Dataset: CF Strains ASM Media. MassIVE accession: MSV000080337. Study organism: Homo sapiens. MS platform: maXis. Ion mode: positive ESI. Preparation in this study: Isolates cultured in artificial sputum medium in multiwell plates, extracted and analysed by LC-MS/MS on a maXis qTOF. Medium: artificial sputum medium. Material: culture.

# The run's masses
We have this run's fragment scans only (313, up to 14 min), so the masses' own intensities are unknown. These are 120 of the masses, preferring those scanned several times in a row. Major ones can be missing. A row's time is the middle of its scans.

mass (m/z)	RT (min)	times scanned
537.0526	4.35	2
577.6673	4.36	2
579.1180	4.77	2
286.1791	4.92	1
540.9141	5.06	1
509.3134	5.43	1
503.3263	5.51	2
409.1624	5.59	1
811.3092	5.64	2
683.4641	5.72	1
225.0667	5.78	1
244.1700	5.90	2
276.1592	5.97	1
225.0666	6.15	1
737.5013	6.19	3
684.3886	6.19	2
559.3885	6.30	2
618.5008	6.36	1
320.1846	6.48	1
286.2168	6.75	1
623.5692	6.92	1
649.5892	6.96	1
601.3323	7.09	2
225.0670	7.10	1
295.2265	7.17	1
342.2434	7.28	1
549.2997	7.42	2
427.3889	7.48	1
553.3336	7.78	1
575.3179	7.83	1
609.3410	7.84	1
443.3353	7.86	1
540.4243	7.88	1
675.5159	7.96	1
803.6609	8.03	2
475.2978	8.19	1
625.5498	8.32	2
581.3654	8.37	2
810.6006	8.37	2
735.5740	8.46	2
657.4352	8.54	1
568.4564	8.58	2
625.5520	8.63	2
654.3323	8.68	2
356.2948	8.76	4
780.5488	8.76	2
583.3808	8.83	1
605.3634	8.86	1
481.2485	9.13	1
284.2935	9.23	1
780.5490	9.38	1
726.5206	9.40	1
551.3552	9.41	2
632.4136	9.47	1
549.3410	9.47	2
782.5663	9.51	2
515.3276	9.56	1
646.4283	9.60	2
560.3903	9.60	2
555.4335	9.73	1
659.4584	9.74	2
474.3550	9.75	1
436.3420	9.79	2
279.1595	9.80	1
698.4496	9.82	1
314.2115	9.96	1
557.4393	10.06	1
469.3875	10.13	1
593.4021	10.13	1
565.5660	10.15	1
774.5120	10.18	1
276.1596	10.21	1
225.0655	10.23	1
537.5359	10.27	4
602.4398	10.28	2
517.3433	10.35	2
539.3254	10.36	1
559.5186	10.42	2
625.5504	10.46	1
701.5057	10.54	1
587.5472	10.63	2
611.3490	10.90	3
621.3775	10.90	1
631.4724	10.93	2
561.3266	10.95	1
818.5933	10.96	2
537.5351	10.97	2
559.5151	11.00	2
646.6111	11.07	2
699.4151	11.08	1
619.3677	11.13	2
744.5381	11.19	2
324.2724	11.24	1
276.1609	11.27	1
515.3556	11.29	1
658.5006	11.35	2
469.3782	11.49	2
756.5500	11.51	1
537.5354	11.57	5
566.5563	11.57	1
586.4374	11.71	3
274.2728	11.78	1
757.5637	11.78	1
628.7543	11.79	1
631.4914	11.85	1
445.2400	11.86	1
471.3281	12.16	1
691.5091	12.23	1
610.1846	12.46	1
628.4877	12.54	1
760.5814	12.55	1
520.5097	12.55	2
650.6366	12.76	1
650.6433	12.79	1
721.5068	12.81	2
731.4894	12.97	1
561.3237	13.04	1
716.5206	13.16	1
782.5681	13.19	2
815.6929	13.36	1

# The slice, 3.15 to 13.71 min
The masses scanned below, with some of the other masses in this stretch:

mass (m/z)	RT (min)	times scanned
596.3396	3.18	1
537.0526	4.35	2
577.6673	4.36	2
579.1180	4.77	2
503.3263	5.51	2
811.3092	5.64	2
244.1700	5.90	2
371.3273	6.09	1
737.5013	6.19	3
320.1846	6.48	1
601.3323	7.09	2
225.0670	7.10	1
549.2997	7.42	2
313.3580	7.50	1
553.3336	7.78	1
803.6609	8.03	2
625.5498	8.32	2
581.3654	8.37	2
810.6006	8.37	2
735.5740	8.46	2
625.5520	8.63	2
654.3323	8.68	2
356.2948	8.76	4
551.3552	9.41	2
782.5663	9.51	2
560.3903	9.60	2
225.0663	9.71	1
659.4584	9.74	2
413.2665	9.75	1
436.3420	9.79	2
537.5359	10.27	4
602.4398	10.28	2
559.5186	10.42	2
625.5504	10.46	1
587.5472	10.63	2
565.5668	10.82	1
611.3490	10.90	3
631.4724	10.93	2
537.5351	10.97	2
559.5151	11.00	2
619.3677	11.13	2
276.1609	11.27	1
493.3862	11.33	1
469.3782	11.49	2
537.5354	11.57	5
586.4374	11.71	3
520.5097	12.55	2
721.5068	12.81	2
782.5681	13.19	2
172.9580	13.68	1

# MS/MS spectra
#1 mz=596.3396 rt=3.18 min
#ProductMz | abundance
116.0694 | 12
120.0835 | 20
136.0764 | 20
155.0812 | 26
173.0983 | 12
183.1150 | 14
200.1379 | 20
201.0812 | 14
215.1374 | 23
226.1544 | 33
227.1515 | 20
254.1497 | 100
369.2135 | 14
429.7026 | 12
By mass alone: 116.0694 C5H10NO2+. No confident formula. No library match.

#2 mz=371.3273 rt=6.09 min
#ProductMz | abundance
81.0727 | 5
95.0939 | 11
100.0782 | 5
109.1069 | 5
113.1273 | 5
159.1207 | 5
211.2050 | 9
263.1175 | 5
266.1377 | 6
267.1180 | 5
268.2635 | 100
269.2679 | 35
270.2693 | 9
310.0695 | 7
The ion is C21H43N2O3+. Estimated probability 0.93.
Peaks: 211.2050: C14H27O+; 268.2635: C17H34NO+

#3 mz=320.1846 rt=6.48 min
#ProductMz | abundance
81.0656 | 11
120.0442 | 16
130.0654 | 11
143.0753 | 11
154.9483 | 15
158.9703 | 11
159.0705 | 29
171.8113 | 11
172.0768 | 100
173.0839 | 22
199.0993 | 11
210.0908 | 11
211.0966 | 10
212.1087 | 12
Ion formula probably C18H26NO4+. This ion alone may not settle the call. Estimated probability 0.57.
Peaks: 120.0442: C7H6NO+; 130.0654: C9H8N+; 172.0768: C11H10NO+; 211.0966: C11H15O4+

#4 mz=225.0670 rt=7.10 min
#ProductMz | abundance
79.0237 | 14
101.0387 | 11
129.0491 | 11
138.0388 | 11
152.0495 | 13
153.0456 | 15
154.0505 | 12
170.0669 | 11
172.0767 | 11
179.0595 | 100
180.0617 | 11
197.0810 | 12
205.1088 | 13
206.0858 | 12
Tentatively phenazine-1-carboxylic acid, O=C(O)c1cccc2nc3ccccc3nc12 (C13H8N2O2, [M+H]+). Estimated probability 0.61.
Peaks: 101.0387: C8H5+; 152.0495: C11H6N+ loss of C2H3NO2; 179.0595: C12H7N2+ loss of CH2O2
Candidates for C13H8N2O2 [M+H]+, with the chance of each: phenazine-1-carboxylic acid, O=C(O)c1cccc2nc3ccccc3nc12 (61%); phenazine-2-carboxylic acid, O=C(O)c1ccc2nc3ccccc3nc2c1 (3%); not listed (36%)

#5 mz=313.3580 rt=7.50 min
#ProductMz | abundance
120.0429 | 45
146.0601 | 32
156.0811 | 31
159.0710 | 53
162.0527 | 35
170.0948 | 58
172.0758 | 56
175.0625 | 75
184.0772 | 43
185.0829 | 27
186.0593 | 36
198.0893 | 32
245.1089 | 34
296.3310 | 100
Neutral losses: NH3 to 296.3310. No confident formula. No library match.

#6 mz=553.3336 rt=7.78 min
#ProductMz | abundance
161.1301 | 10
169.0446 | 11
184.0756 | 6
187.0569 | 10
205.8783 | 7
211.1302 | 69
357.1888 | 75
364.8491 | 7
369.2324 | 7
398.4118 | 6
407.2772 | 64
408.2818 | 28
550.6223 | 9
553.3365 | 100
C28H50NaO9+; most likely C28H50O9 as [M+Na]+. No structure assigned. Estimated probability 0.92. Class: Fatty Acyls.
Peaks: 187.0569: C6H12NaO5+; 211.1302: C10H20NaO3+; 407.2772: C22H40NaO5+; 553.3365: precursor
Candidates for C28H50O9 [M+Na]+, with the chance of each: CCCCCCC=CCC(CC(=O)OC(CCCCCCC)CC(=O)O)OC1OC(C)C(O)C(O)C1O (12%); CCCCCCCC=CC(CC(=O)O)OC(=O)CC(CCCCCCC)OC1OC(C)C(O)C(O)C1O (in silico) (11%); not listed (77%)

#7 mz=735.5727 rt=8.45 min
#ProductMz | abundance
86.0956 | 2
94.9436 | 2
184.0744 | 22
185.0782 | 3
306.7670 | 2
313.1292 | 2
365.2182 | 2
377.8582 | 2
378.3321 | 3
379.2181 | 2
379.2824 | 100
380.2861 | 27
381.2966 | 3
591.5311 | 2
The ion is C42H80NaO8+. Estimated probability 0.95. Class: Glycerolipids.

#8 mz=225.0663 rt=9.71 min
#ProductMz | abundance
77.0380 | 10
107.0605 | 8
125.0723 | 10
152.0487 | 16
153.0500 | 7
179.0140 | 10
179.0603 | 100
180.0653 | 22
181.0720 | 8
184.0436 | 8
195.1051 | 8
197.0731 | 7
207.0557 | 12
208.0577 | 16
C13H9N2O2+; most likely C13H8N2O2 as [M+H]+. No structure assigned. Estimated probability 0.96.
Peaks: 77.0380: C6H5+; 152.0487: C11H6N+ loss of C2H3NO2; 179.0603: C12H7N2+ loss of CH2O2; 207.0557: C13H7N2O+ loss of H2O
Candidates for C13H8N2O2 [M+H]+, with the chance of each: phenazine-1-carboxylic acid, O=C(O)c1cccc2nc3ccccc3nc12 (43%); not listed (57%)

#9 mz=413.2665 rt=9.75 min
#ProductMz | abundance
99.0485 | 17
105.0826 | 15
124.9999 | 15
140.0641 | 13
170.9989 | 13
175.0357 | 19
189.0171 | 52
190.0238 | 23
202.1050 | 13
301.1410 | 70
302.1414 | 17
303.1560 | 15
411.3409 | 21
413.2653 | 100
The ion is C24H38NaO4+. Estimated probability 0.98.
Peaks: 175.0357: C8H8NaO3+; 301.1410: C16H22NaO4+; 303.1560: C16H24NaO4+; 413.2653: precursor
Candidates for C24H38O4 [M+Na]+, with the chance of each: Dioctyl Phthalate, CCCCCCCCOC(=O)c1ccccc1C(=O)OCCCCCCCC (17%); Diisooctyl phthalate, CC(C)CCCCCOC(=O)c1ccccc1C(=O)OCCCCCC(C)C (7%); bis(2-ethylhexyl) benzene-1,3-dicarboxylate, CCCCC(CC)COC(=O)c1cccc(C(=O)OCC(CC)CCCC)c1 (4%); CCCCCCC(C)OC(=O)c1ccccc1C(=O)OC(C)CCCCCC (3%); not listed (69%)

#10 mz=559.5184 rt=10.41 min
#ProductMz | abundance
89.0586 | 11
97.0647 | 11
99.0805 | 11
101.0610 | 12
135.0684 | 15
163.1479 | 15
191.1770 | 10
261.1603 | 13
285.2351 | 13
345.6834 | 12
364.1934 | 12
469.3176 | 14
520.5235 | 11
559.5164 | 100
Ion formula probably C34H68N2NaO2+. This ion alone may not settle the call.

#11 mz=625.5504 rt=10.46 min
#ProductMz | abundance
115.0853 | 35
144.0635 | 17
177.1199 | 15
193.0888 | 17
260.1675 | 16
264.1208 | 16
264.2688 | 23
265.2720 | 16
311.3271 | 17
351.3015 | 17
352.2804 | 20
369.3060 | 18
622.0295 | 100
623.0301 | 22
Ion formula probably C37H73N2O5+. Much of the strong signal is not assigned to this ion.

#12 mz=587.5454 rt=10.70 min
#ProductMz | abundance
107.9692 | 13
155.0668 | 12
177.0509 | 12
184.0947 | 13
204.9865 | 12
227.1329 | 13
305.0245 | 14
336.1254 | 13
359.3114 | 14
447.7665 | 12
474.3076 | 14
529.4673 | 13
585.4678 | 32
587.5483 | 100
Ion formula probably C36H72N2NaO2+. This ion alone may not settle the call. Much of the strong signal is not assigned to this ion.

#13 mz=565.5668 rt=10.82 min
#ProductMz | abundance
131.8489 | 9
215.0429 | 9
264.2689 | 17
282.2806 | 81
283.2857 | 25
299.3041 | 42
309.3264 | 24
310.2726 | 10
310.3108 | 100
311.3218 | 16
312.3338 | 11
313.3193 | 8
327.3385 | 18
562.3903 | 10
Ion formula probably C36H73N2O2+. Estimated probability 0.81.
Peaks: 264.2689: C18H34N+; 282.2806: C18H36NO+; 299.3041: C18H39N2O+; 309.3264: C20H41N2+; 310.2726: C19H36NO2+; 310.3108: C20H40NO+; 313.3193: C19H41N2O+; 327.3385: C20H43N2O+
Candidates for C36H72N2O2 [M+H]+, with the chance of each: N-[2-(hexadecanoylamino)ethyl]octadecanamide, CCCCCCCCCCCCCCCCCC(=O)NCCNC(=O)CCCCCCCCCCCCCCC (29%); N-[4-(hexadecanoylamino)butyl]hexadecanamide, CCCCCCCCCCCCCCCC(=O)NCCCCNC(=O)CCCCCCCCCCCCCCC (13%); not listed (58%)

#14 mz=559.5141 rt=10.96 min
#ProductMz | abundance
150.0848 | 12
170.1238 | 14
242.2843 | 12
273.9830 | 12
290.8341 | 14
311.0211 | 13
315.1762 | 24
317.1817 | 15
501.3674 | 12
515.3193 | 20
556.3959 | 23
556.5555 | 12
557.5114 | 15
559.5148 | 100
Ion formula probably C34H68N2NaO2+. This ion alone may not settle the call. Much of the strong signal is not assigned to this ion.

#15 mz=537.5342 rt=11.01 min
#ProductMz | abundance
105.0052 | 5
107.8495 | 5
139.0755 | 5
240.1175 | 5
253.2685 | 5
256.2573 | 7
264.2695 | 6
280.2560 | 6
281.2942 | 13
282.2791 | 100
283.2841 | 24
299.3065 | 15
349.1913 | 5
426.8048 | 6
Ion formula probably C34H69N2O2+. Estimated probability 0.61.
Peaks: 139.0755: C8H11O2+; 264.2695: C18H34N+; 281.2942: C18H37N2+; 282.2791: C18H36NO+; 299.3065: C18H39N2O+
Candidates for C34H68N2O2 [M+H]+, with the chance of each: N-[2-(hexadecanoylamino)ethyl]hexadecanamide, CCCCCCCCCCCCCCCC(=O)NCCNC(=O)CCCCCCCCCCCCCCC (20%); 2-hexyl-N-[2-(2-hexyldecanoylamino)ethyl]decanamide, CCCCCCCCC(CCCCCC)C(=O)NCCNC(=O)C(CCCCCC)CCCCCCCC (3%); not listed (77%)

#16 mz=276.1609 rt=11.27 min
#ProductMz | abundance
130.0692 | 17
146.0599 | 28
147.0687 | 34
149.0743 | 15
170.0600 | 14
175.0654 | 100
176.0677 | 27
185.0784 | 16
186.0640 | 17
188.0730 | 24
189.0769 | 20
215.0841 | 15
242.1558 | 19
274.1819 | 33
C16H22NO3+; most likely C16H21NO3 as [M+H]+. No structure assigned. Much of the strong signal is not assigned to this ion.

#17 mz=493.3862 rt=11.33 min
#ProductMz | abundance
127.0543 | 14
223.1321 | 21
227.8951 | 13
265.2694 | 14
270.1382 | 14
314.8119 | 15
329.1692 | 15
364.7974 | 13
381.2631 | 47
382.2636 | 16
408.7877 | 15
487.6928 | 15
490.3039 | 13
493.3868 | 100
Ion formula probably C28H54NaO5+. A better scan would help confirm this.

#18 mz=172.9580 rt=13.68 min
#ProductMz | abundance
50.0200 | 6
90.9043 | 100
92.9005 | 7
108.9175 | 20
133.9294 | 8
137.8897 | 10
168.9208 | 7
Likely inorganic or metal-containing ion. Estimated probability 0.80.

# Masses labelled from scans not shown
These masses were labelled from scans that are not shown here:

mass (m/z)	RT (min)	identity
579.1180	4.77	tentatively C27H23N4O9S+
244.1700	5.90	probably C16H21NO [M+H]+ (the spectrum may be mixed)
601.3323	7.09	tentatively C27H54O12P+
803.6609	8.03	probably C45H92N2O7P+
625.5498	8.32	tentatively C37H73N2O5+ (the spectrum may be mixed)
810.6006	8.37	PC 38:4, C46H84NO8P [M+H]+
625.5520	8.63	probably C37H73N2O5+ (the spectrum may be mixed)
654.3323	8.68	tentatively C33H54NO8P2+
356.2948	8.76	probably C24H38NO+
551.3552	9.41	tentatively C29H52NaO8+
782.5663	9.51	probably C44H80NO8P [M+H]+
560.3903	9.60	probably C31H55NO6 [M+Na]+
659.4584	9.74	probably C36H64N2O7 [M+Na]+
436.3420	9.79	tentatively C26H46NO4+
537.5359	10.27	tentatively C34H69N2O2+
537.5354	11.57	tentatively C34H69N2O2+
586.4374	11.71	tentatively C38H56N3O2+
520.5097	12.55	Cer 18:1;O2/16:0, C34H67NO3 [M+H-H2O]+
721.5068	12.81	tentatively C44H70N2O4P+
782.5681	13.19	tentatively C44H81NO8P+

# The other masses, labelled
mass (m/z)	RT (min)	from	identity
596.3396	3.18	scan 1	unknown
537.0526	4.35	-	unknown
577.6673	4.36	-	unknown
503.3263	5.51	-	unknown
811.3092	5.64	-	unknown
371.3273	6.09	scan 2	C21H43N2O3+
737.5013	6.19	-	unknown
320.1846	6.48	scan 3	tentatively C18H26NO4+
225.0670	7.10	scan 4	tentatively phenazine-1-carboxylic acid, C13H8N2O2 [M+H]+
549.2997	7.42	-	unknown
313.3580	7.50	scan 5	unknown
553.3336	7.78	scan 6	probably C28H50O9 [M+Na]+
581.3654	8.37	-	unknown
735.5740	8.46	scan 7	C42H80NaO8+
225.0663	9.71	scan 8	probably C13H8N2O2 [M+H]+
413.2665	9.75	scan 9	C24H38NaO4+
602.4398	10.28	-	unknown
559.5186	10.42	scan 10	tentatively C34H68N2NaO2+
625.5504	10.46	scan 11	tentatively C37H73N2O5+ (the spectrum may be mixed)
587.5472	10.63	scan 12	tentatively C36H72N2NaO2+ (the spectrum may be mixed)
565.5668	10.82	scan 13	tentatively C36H73N2O2+
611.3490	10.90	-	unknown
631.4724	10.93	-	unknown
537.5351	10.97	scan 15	tentatively C34H69N2O2+
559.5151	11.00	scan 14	tentatively C34H68N2NaO2+ (the spectrum may be mixed)
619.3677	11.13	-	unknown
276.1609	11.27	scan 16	probably C16H21NO3 [M+H]+ (the spectrum may be mixed)
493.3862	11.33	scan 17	tentatively C28H54NaO5+
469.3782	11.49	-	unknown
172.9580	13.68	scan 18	probably an inorganic or metal-containing ion